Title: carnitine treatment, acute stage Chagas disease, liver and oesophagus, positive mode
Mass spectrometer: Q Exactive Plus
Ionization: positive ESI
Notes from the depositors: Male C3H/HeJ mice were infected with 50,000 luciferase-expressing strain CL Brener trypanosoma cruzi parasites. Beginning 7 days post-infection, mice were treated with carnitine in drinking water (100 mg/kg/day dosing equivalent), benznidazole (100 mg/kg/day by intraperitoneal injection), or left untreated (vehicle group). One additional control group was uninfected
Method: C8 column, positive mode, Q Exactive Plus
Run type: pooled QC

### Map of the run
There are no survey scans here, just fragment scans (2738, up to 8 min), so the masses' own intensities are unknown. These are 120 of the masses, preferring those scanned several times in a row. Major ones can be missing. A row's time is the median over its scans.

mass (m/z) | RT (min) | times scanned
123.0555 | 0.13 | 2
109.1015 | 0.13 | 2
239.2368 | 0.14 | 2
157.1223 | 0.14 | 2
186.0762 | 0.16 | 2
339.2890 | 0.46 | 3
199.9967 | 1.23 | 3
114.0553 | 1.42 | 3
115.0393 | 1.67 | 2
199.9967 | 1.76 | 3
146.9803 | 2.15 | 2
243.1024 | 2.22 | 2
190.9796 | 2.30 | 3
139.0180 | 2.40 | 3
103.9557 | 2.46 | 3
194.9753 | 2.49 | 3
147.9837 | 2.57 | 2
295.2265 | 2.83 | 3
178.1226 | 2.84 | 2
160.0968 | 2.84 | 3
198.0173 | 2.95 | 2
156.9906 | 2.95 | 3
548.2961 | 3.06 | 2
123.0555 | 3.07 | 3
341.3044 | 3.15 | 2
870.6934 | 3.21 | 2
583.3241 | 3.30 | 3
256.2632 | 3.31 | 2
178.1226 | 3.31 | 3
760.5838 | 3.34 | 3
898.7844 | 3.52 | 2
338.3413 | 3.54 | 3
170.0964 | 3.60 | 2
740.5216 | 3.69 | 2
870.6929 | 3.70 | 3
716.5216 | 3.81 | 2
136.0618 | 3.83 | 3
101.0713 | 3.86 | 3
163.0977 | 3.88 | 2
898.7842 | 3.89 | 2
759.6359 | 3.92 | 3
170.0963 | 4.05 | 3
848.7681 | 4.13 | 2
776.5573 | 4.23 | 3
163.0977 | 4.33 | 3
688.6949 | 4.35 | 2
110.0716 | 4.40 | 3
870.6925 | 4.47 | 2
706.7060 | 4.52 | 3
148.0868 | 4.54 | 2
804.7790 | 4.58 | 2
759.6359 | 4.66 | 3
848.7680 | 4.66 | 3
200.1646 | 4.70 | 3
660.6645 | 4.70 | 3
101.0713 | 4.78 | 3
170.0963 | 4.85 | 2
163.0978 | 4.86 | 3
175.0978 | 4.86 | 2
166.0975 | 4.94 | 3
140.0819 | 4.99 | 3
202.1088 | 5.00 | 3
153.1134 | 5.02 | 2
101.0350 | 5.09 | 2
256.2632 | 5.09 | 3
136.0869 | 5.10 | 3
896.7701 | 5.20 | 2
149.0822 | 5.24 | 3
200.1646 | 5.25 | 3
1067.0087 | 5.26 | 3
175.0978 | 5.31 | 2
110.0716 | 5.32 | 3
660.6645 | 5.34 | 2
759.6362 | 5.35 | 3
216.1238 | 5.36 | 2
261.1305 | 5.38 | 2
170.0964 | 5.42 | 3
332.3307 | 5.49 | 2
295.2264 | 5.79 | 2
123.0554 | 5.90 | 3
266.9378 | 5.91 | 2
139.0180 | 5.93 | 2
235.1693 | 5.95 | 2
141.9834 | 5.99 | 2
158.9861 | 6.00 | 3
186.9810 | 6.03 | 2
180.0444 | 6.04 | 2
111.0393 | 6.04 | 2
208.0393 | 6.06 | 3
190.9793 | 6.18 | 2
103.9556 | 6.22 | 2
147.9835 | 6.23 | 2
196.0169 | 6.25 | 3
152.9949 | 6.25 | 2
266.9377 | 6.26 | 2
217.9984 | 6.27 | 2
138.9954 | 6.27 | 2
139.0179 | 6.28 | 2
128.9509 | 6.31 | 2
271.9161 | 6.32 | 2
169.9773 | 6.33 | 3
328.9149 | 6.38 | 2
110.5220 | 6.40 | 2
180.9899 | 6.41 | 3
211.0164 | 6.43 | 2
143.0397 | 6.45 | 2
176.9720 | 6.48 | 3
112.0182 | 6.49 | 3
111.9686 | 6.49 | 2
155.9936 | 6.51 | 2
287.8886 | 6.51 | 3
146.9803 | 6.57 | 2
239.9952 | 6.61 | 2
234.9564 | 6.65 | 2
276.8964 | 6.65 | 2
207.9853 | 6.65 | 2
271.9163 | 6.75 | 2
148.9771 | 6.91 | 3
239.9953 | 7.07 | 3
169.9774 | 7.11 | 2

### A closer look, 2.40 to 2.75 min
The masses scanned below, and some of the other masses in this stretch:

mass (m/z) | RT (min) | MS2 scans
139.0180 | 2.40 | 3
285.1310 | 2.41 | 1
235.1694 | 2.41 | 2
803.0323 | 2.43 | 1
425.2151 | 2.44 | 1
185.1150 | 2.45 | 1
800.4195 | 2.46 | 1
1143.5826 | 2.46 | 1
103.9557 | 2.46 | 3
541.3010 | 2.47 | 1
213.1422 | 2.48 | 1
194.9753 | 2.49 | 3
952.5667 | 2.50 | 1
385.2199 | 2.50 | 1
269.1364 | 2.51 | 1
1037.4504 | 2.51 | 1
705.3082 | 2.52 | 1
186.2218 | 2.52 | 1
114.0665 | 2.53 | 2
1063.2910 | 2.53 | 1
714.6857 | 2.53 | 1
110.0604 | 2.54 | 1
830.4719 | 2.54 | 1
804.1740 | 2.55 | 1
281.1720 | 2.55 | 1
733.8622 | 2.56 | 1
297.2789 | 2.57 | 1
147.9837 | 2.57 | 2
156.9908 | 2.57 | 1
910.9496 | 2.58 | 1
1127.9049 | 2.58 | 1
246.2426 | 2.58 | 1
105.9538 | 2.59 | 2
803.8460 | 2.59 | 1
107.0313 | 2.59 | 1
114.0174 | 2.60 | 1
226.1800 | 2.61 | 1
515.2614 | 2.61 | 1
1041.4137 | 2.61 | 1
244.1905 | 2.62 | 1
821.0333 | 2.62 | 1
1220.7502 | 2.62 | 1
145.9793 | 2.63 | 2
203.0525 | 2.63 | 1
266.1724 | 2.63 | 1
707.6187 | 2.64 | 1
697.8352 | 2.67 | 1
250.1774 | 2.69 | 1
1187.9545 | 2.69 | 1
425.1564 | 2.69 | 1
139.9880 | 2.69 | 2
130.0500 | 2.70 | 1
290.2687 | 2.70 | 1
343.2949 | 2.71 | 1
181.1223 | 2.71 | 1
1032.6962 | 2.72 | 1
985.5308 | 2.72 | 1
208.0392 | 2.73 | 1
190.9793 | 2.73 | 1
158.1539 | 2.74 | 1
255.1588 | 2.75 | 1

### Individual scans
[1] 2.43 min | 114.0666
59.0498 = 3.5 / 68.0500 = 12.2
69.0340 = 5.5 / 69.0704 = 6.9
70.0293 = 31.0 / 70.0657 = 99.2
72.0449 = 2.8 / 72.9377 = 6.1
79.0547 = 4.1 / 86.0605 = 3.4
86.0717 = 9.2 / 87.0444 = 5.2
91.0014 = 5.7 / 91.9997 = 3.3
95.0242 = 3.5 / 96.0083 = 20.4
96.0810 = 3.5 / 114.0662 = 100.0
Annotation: Likely formula C4H7N3O ([M+H]+, ion C4H8N3O+).

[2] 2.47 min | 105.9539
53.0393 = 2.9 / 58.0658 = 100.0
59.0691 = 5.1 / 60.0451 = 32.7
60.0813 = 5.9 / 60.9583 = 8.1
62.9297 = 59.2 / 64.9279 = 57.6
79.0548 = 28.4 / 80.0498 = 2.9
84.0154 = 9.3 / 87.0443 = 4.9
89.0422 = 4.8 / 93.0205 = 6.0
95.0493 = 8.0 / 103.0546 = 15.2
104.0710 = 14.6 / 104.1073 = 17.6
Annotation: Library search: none. Formula: undetermined.

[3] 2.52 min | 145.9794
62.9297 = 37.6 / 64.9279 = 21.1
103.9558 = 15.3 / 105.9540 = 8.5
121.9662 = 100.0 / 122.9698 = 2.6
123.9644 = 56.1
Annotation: Reads as inorganic or metal-containing ion. Confidence 0.80.

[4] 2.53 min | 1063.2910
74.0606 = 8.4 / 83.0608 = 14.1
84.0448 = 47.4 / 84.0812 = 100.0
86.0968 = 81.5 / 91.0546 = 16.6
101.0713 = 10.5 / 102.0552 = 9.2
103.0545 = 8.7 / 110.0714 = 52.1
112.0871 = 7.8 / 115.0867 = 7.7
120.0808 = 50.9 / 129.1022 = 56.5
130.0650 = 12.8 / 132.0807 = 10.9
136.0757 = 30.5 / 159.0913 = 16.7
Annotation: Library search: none. Formula: undetermined. By mass alone: 136.0757 C8H10NO+, 132.0807 C9H10N+, 130.0650 C9H8N+, 129.1022 C6H13N2O+, 120.0808 C8H10N+, 115.0867 C5H11N2O+, 112.0871 C5H10N3+, 110.0714 C5H8N3+, 103.0545 C8H7+, 102.0552 C4H8NO2+, 101.0713 C4H9N2O+, 91.0546 C7H7+, 86.0968 C5H12N+, 84.0812 C5H10N+, 84.0448 C4H6NO+, 83.0608 C4H7N2+, 74.0606 C3H8NO+. Often a marker: 136.0757 (tyrosine immonium), 120.0808 (phenylalanine immonium), 110.0714 (histidine immonium); isomers are possible.

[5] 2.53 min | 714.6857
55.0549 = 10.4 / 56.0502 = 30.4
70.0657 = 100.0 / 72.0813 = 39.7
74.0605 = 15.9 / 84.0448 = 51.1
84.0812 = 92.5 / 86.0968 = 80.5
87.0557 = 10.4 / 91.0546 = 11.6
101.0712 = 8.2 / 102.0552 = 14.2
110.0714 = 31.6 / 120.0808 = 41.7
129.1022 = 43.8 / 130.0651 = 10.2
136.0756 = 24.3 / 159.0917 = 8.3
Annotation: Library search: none. Candidate ion formulas, none certain: C46H88N3O2+ 0.24. By mass alone: 159.0917 C10H11N2+, 136.0756 C8H10NO+, 130.0651 C9H8N+, 129.1022 C6H13N2O+, 120.0808 C8H10N+, 110.0714 C5H8N3+, 102.0552 C4H8NO2+, 101.0712 C4H9N2O+, 91.0546 C7H7+, 87.0557 C3H7N2O+, 86.0968 C5H12N+, 84.0812 C5H10N+, 84.0448 C4H6NO+, 74.0605 C3H8NO+, 72.0813 C4H10N+, 70.0657 C4H8N+. Often a marker: 136.0756 (tyrosine immonium), 120.0808 (phenylalanine immonium), 110.0714 (histidine immonium); isomers are possible.

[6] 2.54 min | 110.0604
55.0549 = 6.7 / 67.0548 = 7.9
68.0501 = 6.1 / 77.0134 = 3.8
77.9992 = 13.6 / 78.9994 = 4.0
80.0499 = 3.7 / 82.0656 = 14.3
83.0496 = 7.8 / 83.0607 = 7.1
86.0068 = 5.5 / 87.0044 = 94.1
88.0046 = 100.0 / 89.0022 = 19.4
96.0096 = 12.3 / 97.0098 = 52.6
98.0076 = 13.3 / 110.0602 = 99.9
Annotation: The ion is C6H8NO+. A better scan would help confirm this. Some main peaks are unassigned, so the spectrum may be mixed.

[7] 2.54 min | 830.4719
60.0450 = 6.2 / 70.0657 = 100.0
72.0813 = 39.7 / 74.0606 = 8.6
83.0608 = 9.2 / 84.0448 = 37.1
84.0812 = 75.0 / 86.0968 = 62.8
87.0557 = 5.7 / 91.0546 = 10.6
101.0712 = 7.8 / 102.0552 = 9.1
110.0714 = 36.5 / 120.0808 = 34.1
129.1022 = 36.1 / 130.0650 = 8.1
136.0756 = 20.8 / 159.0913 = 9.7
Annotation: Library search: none. Formula: undetermined. By mass alone: 136.0756 C8H10NO+, 130.0650 C9H8N+, 129.1022 C6H13N2O+, 120.0808 C8H10N+, 110.0714 C5H8N3+, 102.0552 C4H8NO2+, 101.0712 C4H9N2O+, 91.0546 C7H7+, 87.0557 C3H7N2O+, 86.0968 C5H12N+, 84.0812 C5H10N+, 84.0448 C4H6NO+, 83.0608 C4H7N2+, 74.0606 C3H8NO+, 72.0813 C4H10N+, 70.0657 C4H8N+. Often a marker: 136.0756 (tyrosine immonium), 120.0808 (phenylalanine immonium), 110.0714 (histidine immonium); isomers are possible.

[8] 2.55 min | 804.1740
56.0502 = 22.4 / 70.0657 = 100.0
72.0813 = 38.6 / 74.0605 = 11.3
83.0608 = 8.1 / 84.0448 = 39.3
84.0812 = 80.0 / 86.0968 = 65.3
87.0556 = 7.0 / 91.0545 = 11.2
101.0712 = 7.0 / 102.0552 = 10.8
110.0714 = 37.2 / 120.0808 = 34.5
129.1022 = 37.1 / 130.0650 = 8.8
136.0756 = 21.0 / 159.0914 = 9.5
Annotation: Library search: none. Formula: undetermined. By mass alone: 136.0756 C8H10NO+, 130.0650 C9H8N+, 129.1022 C6H13N2O+, 120.0808 C8H10N+, 110.0714 C5H8N3+, 102.0552 C4H8NO2+, 101.0712 C4H9N2O+, 91.0545 C7H7+, 87.0556 C3H7N2O+, 86.0968 C5H12N+, 84.0812 C5H10N+, 84.0448 C4H6NO+, 83.0608 C4H7N2+, 74.0605 C3H8NO+, 72.0813 C4H10N+, 70.0657 C4H8N+. Often a marker: 136.0756 (tyrosine immonium), 120.0808 (phenylalanine immonium), 110.0714 (histidine immonium); isomers are possible.

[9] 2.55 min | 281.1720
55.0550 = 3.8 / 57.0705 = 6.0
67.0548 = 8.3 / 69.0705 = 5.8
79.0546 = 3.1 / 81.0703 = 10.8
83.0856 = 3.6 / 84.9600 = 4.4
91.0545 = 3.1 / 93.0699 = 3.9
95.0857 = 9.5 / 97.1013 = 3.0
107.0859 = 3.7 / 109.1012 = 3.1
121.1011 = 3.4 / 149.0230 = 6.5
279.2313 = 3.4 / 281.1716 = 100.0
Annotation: Likely formula C14H26O4 ([M+Na]+, ion C14H26NaO4+). A better scan would help confirm this. Confidence 0.70.
Peaks:
281.1716 C14H26NaO4+ (precursor)
121.1011 C9H13+
109.1012 C8H13+
107.0859 C8H11+
97.1013 C7H13+
95.0857 C7H11+
93.0699 C7H9+
91.0545 C7H7+
83.0856 C6H11+
81.0703 C6H9+
79.0546 C6H7+
69.0705 C5H9+
67.0548 C5H7+
57.0705 C4H9+
55.0550 C4H7+
Ranked candidates for C14H26O4 [M+Na]+:
Tetradecanedioic acid, O=C(O)CCCCCCCCCCCCC(=O)O: 0.14
none of these: 0.86

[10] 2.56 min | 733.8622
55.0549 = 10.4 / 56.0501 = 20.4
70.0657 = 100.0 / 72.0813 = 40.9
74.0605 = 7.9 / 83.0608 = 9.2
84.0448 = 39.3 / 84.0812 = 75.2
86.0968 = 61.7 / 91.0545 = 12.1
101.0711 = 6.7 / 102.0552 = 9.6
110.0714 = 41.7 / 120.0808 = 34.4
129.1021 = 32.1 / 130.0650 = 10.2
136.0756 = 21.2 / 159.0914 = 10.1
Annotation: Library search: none. Formula: undetermined. By mass alone: 136.0756 C8H10NO+, 130.0650 C9H8N+, 129.1021 C6H13N2O+, 120.0808 C8H10N+, 110.0714 C5H8N3+, 102.0552 C4H8NO2+, 101.0711 C4H9N2O+, 91.0545 C7H7+, 86.0968 C5H12N+, 84.0812 C5H10N+, 84.0448 C4H6NO+, 83.0608 C4H7N2+, 74.0605 C3H8NO+, 72.0813 C4H10N+, 70.0657 C4H8N+. Often a marker: 136.0756 (tyrosine immonium), 120.0808 (phenylalanine immonium), 110.0714 (histidine immonium); isomers are possible.

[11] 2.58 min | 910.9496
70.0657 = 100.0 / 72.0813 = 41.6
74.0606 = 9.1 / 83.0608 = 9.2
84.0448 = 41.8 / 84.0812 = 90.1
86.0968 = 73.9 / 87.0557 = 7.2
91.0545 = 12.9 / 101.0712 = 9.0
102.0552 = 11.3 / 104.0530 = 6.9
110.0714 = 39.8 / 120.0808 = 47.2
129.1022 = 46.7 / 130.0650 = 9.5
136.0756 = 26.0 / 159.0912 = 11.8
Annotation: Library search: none. Formula: undetermined. By mass alone: 136.0756 C8H10NO+, 130.0650 C9H8N+, 129.1022 C6H13N2O+, 120.0808 C8H10N+, 110.0714 C5H8N3+, 102.0552 C4H8NO2+, 101.0712 C4H9N2O+, 91.0545 C7H7+, 87.0557 C3H7N2O+, 86.0968 C5H12N+, 84.0812 C5H10N+, 84.0448 C4H6NO+, 83.0608 C4H7N2+, 74.0606 C3H8NO+, 72.0813 C4H10N+, 70.0657 C4H8N+. Often a marker: 136.0756 (tyrosine immonium), 120.0808 (phenylalanine immonium), 110.0714 (histidine immonium); isomers are possible.

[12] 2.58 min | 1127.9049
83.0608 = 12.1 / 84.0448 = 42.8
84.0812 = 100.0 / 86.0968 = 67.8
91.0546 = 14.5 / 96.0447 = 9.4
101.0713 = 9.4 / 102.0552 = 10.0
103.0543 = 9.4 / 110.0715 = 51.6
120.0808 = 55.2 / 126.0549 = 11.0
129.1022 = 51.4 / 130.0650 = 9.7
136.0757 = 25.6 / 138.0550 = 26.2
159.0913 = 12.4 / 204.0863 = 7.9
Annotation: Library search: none. Formula: undetermined. By mass alone: 138.0550 C7H8NO2+, 136.0757 C8H10NO+, 130.0650 C9H8N+, 129.1022 C6H13N2O+, 126.0549 C6H8NO2+, 120.0808 C8H10N+, 110.0715 C5H8N3+, 103.0543 C8H7+, 102.0552 C4H8NO2+, 101.0713 C4H9N2O+, 96.0447 C5H6NO+, 91.0546 C7H7+, 86.0968 C5H12N+, 84.0812 C5H10N+, 84.0448 C4H6NO+, 83.0608 C4H7N2+. Often a marker: 136.0757 (tyrosine immonium), 120.0808 (phenylalanine immonium), 110.0715 (histidine immonium); isomers are possible.

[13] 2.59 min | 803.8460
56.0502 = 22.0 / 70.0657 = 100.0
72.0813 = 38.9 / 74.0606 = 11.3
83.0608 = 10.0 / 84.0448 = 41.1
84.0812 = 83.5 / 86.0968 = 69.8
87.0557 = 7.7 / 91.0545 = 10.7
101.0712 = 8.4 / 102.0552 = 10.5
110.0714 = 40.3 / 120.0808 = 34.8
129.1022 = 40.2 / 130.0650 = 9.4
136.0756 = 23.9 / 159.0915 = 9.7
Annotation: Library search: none. Formula: undetermined. By mass alone: 136.0756 C8H10NO+, 130.0650 C9H8N+, 129.1022 C6H13N2O+, 120.0808 C8H10N+, 110.0714 C5H8N3+, 102.0552 C4H8NO2+, 101.0712 C4H9N2O+, 91.0545 C7H7+, 87.0557 C3H7N2O+, 86.0968 C5H12N+, 84.0812 C5H10N+, 84.0448 C4H6NO+, 83.0608 C4H7N2+, 74.0606 C3H8NO+, 72.0813 C4H10N+, 70.0657 C4H8N+. Often a marker: 136.0756 (tyrosine immonium), 120.0808 (phenylalanine immonium), 110.0714 (histidine immonium); isomers are possible.

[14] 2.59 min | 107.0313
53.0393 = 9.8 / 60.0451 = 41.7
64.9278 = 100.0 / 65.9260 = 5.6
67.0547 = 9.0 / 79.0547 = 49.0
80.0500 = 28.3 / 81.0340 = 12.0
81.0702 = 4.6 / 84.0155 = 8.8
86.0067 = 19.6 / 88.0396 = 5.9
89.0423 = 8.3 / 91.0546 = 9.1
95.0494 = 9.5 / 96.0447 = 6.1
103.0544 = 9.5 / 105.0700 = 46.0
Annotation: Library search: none. Formula: undetermined.

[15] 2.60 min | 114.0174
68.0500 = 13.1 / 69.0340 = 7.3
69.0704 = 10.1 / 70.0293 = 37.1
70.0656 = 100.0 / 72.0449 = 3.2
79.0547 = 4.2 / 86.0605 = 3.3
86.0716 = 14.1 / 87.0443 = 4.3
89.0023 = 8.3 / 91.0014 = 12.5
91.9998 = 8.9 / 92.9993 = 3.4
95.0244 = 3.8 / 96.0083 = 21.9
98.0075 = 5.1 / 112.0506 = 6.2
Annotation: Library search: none. Formula: undetermined. Mass differences fit H2O to 96.0083. By mass alone: 96.0083 C4H2NO2+, 70.0293 C3H4NO+.

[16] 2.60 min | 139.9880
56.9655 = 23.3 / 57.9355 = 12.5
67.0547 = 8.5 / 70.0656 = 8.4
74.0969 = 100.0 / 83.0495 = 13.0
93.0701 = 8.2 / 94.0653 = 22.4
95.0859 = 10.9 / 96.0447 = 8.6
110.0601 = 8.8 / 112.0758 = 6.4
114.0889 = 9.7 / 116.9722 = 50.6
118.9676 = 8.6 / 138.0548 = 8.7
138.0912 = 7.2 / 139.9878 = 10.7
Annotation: Reads as inorganic or metal-containing ion. A better scan would help confirm this. Confidence 0.78.

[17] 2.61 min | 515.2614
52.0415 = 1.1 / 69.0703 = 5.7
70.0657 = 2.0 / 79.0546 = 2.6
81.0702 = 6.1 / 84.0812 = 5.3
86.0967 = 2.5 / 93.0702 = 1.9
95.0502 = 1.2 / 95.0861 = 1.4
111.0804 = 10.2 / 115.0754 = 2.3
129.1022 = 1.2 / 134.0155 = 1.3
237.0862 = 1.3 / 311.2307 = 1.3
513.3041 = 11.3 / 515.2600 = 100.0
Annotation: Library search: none. Formula: undetermined. By mass alone: 129.1022 C6H13N2O+, 115.0754 C6H11O2+, 111.0804 C7H11O+, 95.0861 C7H11+, 93.0702 C7H9+, 86.0967 C5H12N+, 84.0812 C5H10N+, 81.0702 C6H9+, 79.0546 C6H7+, 70.0657 C4H8N+, 69.0703 C5H9+. Often a marker: 86.0967 (leucine or isoleucine immonium), 84.0812 (lysine or pipecolate immonium), 70.0657 (proline immonium); isomers are possible.

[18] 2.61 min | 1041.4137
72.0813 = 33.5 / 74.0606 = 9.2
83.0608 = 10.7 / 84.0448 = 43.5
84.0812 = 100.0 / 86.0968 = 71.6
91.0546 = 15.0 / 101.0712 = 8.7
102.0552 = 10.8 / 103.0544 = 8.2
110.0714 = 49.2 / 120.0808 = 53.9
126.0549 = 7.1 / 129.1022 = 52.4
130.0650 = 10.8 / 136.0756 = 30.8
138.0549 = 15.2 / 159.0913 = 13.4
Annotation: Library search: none. Formula: undetermined. By mass alone: 138.0549 C7H8NO2+, 136.0756 C8H10NO+, 130.0650 C9H8N+, 129.1022 C6H13N2O+, 126.0549 C6H8NO2+, 120.0808 C8H10N+, 110.0714 C5H8N3+, 103.0544 C8H7+, 102.0552 C4H8NO2+, 101.0712 C4H9N2O+, 91.0546 C7H7+, 86.0968 C5H12N+, 84.0812 C5H10N+, 84.0448 C4H6NO+, 83.0608 C4H7N2+, 74.0606 C3H8NO+, 72.0813 C4H10N+. Often a marker: 136.0756 (tyrosine immonium), 120.0808 (phenylalanine immonium), 110.0714 (histidine immonium); isomers are possible.

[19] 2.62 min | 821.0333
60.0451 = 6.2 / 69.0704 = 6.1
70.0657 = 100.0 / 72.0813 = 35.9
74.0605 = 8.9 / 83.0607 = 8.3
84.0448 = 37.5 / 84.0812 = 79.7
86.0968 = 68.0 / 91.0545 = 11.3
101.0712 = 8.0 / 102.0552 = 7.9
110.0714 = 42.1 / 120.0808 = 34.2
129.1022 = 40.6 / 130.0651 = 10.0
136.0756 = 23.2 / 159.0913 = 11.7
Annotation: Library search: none. Formula: undetermined. By mass alone: 136.0756 C8H10NO+, 130.0651 C9H8N+, 129.1022 C6H13N2O+, 120.0808 C8H10N+, 110.0714 C5H8N3+, 102.0552 C4H8NO2+, 101.0712 C4H9N2O+, 91.0545 C7H7+, 86.0968 C5H12N+, 84.0812 C5H10N+, 84.0448 C4H6NO+, 83.0607 C4H7N2+, 74.0605 C3H8NO+, 72.0813 C4H10N+, 70.0657 C4H8N+, 69.0704 C5H9+. Often a marker: 136.0756 (tyrosine immonium), 120.0808 (phenylalanine immonium), 110.0714 (histidine immonium); isomers are possible.

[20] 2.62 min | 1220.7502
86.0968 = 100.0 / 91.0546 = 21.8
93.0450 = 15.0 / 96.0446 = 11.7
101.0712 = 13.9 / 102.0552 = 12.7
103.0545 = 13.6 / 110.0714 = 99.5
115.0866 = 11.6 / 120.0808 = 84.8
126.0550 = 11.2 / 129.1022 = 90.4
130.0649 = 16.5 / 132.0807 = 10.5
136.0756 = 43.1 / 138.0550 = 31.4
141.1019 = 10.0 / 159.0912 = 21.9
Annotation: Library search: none. Formula: undetermined. By mass alone: 138.0550 C7H8NO2+, 136.0756 C8H10NO+, 132.0807 C9H10N+, 129.1022 C6H13N2O+, 126.0550 C6H8NO2+, 120.0808 C8H10N+, 115.0866 C5H11N2O+, 110.0714 C5H8N3+, 103.0545 C8H7+, 102.0552 C4H8NO2+, 101.0712 C4H9N2O+, 96.0446 C5H6NO+, 93.0450 C5H5N2+, 91.0546 C7H7+, 86.0968 C5H12N+. Often a marker: 136.0756 (tyrosine immonium), 120.0808 (phenylalanine immonium), 110.0714 (histidine immonium); isomers are possible.

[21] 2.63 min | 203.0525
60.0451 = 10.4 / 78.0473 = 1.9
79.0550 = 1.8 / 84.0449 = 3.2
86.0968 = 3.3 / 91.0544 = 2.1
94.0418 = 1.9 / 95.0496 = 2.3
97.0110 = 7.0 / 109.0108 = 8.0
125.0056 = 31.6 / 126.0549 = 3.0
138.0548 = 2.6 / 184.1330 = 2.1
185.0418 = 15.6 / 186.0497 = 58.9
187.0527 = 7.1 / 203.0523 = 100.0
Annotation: Likely Diphenylsulfoxide, [O-][S+](c1ccccc1)c1ccccc1 (C12H10OS, [M+H]+). Confidence 0.77.
Peaks:
203.0523 C12H11OS+ (precursor)
186.0497 C12H10S+•
185.0418 C12H9S+
125.0056 C6H5OS+
109.0108 C6H5S+
97.0110 C5H5S+
Ranked candidates for C12H10OS [M+H]+:
Diphenylsulfoxide, [O-][S+](c1ccccc1)c1ccccc1: 0.77
none of these: 0.23

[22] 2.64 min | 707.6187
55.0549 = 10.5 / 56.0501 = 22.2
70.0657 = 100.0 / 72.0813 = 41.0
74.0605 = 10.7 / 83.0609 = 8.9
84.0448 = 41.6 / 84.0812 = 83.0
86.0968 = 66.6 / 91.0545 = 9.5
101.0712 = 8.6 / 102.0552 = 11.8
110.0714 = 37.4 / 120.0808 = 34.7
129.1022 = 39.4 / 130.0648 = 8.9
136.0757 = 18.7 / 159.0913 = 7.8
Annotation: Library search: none. Formula: undetermined. By mass alone: 136.0757 C8H10NO+, 129.1022 C6H13N2O+, 120.0808 C8H10N+, 110.0714 C5H8N3+, 102.0552 C4H8NO2+, 101.0712 C4H9N2O+, 91.0545 C7H7+, 86.0968 C5H12N+, 84.0812 C5H10N+, 84.0448 C4H6NO+, 83.0609 C4H7N2+, 74.0605 C3H8NO+, 72.0813 C4H10N+, 70.0657 C4H8N+. Often a marker: 136.0757 (tyrosine immonium), 120.0808 (phenylalanine immonium), 110.0714 (histidine immonium); isomers are possible.

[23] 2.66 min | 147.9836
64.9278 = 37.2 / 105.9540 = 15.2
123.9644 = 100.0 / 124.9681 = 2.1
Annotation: Reads as inorganic or metal-containing ion. Confidence 0.80.

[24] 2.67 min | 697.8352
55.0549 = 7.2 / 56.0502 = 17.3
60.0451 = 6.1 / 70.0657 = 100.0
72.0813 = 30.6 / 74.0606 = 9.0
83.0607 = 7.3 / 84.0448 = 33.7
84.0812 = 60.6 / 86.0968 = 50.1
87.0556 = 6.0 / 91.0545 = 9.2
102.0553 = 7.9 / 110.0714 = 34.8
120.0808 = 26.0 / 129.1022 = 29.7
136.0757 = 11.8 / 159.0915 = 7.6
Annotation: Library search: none. Formula: undetermined. By mass alone: 136.0757 C8H10NO+, 129.1022 C6H13N2O+, 120.0808 C8H10N+, 110.0714 C5H8N3+, 102.0553 C4H8NO2+, 91.0545 C7H7+, 87.0556 C3H7N2O+, 86.0968 C5H12N+, 84.0812 C5H10N+, 84.0448 C4H6NO+, 83.0607 C4H7N2+, 74.0606 C3H8NO+, 72.0813 C4H10N+, 70.0657 C4H8N+. Often a marker: 120.0808 (phenylalanine immonium), 110.0714 (histidine immonium), 84.0812 (lysine or pipecolate immonium); isomers are possible.

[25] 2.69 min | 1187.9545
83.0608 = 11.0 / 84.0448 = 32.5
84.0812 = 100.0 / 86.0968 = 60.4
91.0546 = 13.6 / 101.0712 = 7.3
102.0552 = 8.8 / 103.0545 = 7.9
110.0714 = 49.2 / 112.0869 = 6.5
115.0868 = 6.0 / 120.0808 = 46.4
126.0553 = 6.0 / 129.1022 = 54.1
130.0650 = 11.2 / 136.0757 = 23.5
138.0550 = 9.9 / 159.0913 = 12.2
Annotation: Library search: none. Formula: undetermined. By mass alone: 138.0550 C7H8NO2+, 136.0757 C8H10NO+, 130.0650 C9H8N+, 129.1022 C6H13N2O+, 126.0553 C6H8NO2+, 120.0808 C8H10N+, 115.0868 C5H11N2O+, 112.0869 C5H10N3+, 110.0714 C5H8N3+, 103.0545 C8H7+, 102.0552 C4H8NO2+, 101.0712 C4H9N2O+, 91.0546 C7H7+, 86.0968 C5H12N+, 84.0812 C5H10N+, 84.0448 C4H6NO+, 83.0608 C4H7N2+. Often a marker: 136.0757 (tyrosine immonium), 120.0808 (phenylalanine immonium), 110.0714 (histidine immonium); isomers are possible.

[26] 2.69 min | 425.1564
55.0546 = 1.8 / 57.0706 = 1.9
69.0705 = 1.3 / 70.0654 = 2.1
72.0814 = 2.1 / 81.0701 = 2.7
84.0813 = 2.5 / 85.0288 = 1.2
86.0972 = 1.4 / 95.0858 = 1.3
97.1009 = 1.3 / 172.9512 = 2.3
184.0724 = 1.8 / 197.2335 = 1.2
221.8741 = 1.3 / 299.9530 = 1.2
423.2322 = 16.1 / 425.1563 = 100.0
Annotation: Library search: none. Formula: undetermined. By mass alone: 95.0858 C7H11+, 85.0288 C4H5O2+, 84.0813 C5H10N+, 81.0701 C6H9+, 72.0814 C4H10N+, 70.0654 C4H8N+, 69.0705 C5H9+, 55.0546 C4H7+. Often a marker: 84.0813 (lysine or pipecolate immonium); isomers are possible.

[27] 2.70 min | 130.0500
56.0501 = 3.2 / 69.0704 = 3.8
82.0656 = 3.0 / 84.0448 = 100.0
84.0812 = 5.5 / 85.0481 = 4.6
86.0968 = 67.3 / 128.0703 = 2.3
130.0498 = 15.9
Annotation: Likely Pyroglutamic acid, O=C1CCC(C(=O)O)N1 or a close isomer (C5H7NO3, [M+H]+). Confidence 0.77.
Peaks:
84.0448 C4H6NO+
Ranked candidates for C5H7NO3 [M+H]+:
Pyroglutamic acid, O=C1CCC(C(=O)O)N1: 0.39
4-hydroxy-2,3-dihydro-1H-pyrrole-2-carboxylic acid, O=C(O)C1CC(O)=CN1: 0.03
none of these: 0.58

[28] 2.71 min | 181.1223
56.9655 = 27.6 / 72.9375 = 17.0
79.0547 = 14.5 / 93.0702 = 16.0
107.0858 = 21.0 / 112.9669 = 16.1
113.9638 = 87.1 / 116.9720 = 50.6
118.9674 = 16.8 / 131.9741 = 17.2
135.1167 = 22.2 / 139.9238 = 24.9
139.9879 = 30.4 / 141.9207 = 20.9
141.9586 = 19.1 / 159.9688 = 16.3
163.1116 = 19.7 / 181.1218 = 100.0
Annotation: Likely formula C11H16O2 ([M+H]+, ion C11H17O2+). Some main peaks are unassigned, so the spectrum may be mixed.

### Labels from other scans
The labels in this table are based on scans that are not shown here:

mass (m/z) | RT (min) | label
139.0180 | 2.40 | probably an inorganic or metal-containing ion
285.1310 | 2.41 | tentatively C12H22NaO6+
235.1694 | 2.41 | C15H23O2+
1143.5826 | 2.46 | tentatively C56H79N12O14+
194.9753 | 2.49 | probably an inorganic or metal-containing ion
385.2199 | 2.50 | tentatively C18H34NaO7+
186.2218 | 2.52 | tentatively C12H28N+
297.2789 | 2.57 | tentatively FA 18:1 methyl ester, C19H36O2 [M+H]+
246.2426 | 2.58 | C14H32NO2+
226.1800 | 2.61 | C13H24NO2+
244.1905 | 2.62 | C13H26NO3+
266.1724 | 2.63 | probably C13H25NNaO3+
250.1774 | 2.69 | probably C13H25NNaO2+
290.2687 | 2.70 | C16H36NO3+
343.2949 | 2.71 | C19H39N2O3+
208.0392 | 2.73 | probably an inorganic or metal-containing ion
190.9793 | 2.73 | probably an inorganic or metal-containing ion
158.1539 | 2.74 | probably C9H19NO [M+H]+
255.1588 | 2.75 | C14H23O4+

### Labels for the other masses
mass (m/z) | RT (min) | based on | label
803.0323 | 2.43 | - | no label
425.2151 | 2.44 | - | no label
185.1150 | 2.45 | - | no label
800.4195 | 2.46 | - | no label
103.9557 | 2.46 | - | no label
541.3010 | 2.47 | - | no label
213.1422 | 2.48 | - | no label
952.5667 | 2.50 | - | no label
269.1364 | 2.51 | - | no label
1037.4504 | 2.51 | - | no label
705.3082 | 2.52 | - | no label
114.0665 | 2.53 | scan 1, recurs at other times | probably C4H7N3O [M+H]+ (perhaps background, or a peak's tail)
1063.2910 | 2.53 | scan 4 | no label
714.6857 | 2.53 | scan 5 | no label
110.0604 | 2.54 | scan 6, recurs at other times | probably C6H8NO+ (the spectrum may be mixed) (perhaps background, or a peak's tail)
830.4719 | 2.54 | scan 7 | no label
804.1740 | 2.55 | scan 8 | no label
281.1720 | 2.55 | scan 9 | probably C14H26O4 [M+Na]+
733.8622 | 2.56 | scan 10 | no label
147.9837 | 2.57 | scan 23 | probably an inorganic or metal-containing ion
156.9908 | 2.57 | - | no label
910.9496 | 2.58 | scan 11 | no label
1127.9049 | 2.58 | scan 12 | no label
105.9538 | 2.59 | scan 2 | no label
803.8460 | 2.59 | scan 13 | no label
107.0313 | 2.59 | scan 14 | no label
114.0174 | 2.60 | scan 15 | no label
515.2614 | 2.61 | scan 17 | no label
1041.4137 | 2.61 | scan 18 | no label
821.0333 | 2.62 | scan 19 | no label
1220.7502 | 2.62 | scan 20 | no label
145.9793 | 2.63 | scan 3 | probably an inorganic or metal-containing ion
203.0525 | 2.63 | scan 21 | likely Diphenylsulfoxide, C12H10OS [M+H]+, usually a lab contaminant
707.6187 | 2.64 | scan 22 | no label
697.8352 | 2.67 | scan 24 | no label
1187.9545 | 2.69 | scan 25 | no label
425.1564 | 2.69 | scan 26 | no label
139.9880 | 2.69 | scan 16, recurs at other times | probably an inorganic or metal-containing ion (perhaps background, or a peak's tail)
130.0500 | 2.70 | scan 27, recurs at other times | likely Pyroglutamic acid or an isomer, C5H7NO3 [M+H]+ (perhaps background, or a peak's tail)
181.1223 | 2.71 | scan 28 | probably C11H16O2 [M+H]+ (the spectrum may be mixed)
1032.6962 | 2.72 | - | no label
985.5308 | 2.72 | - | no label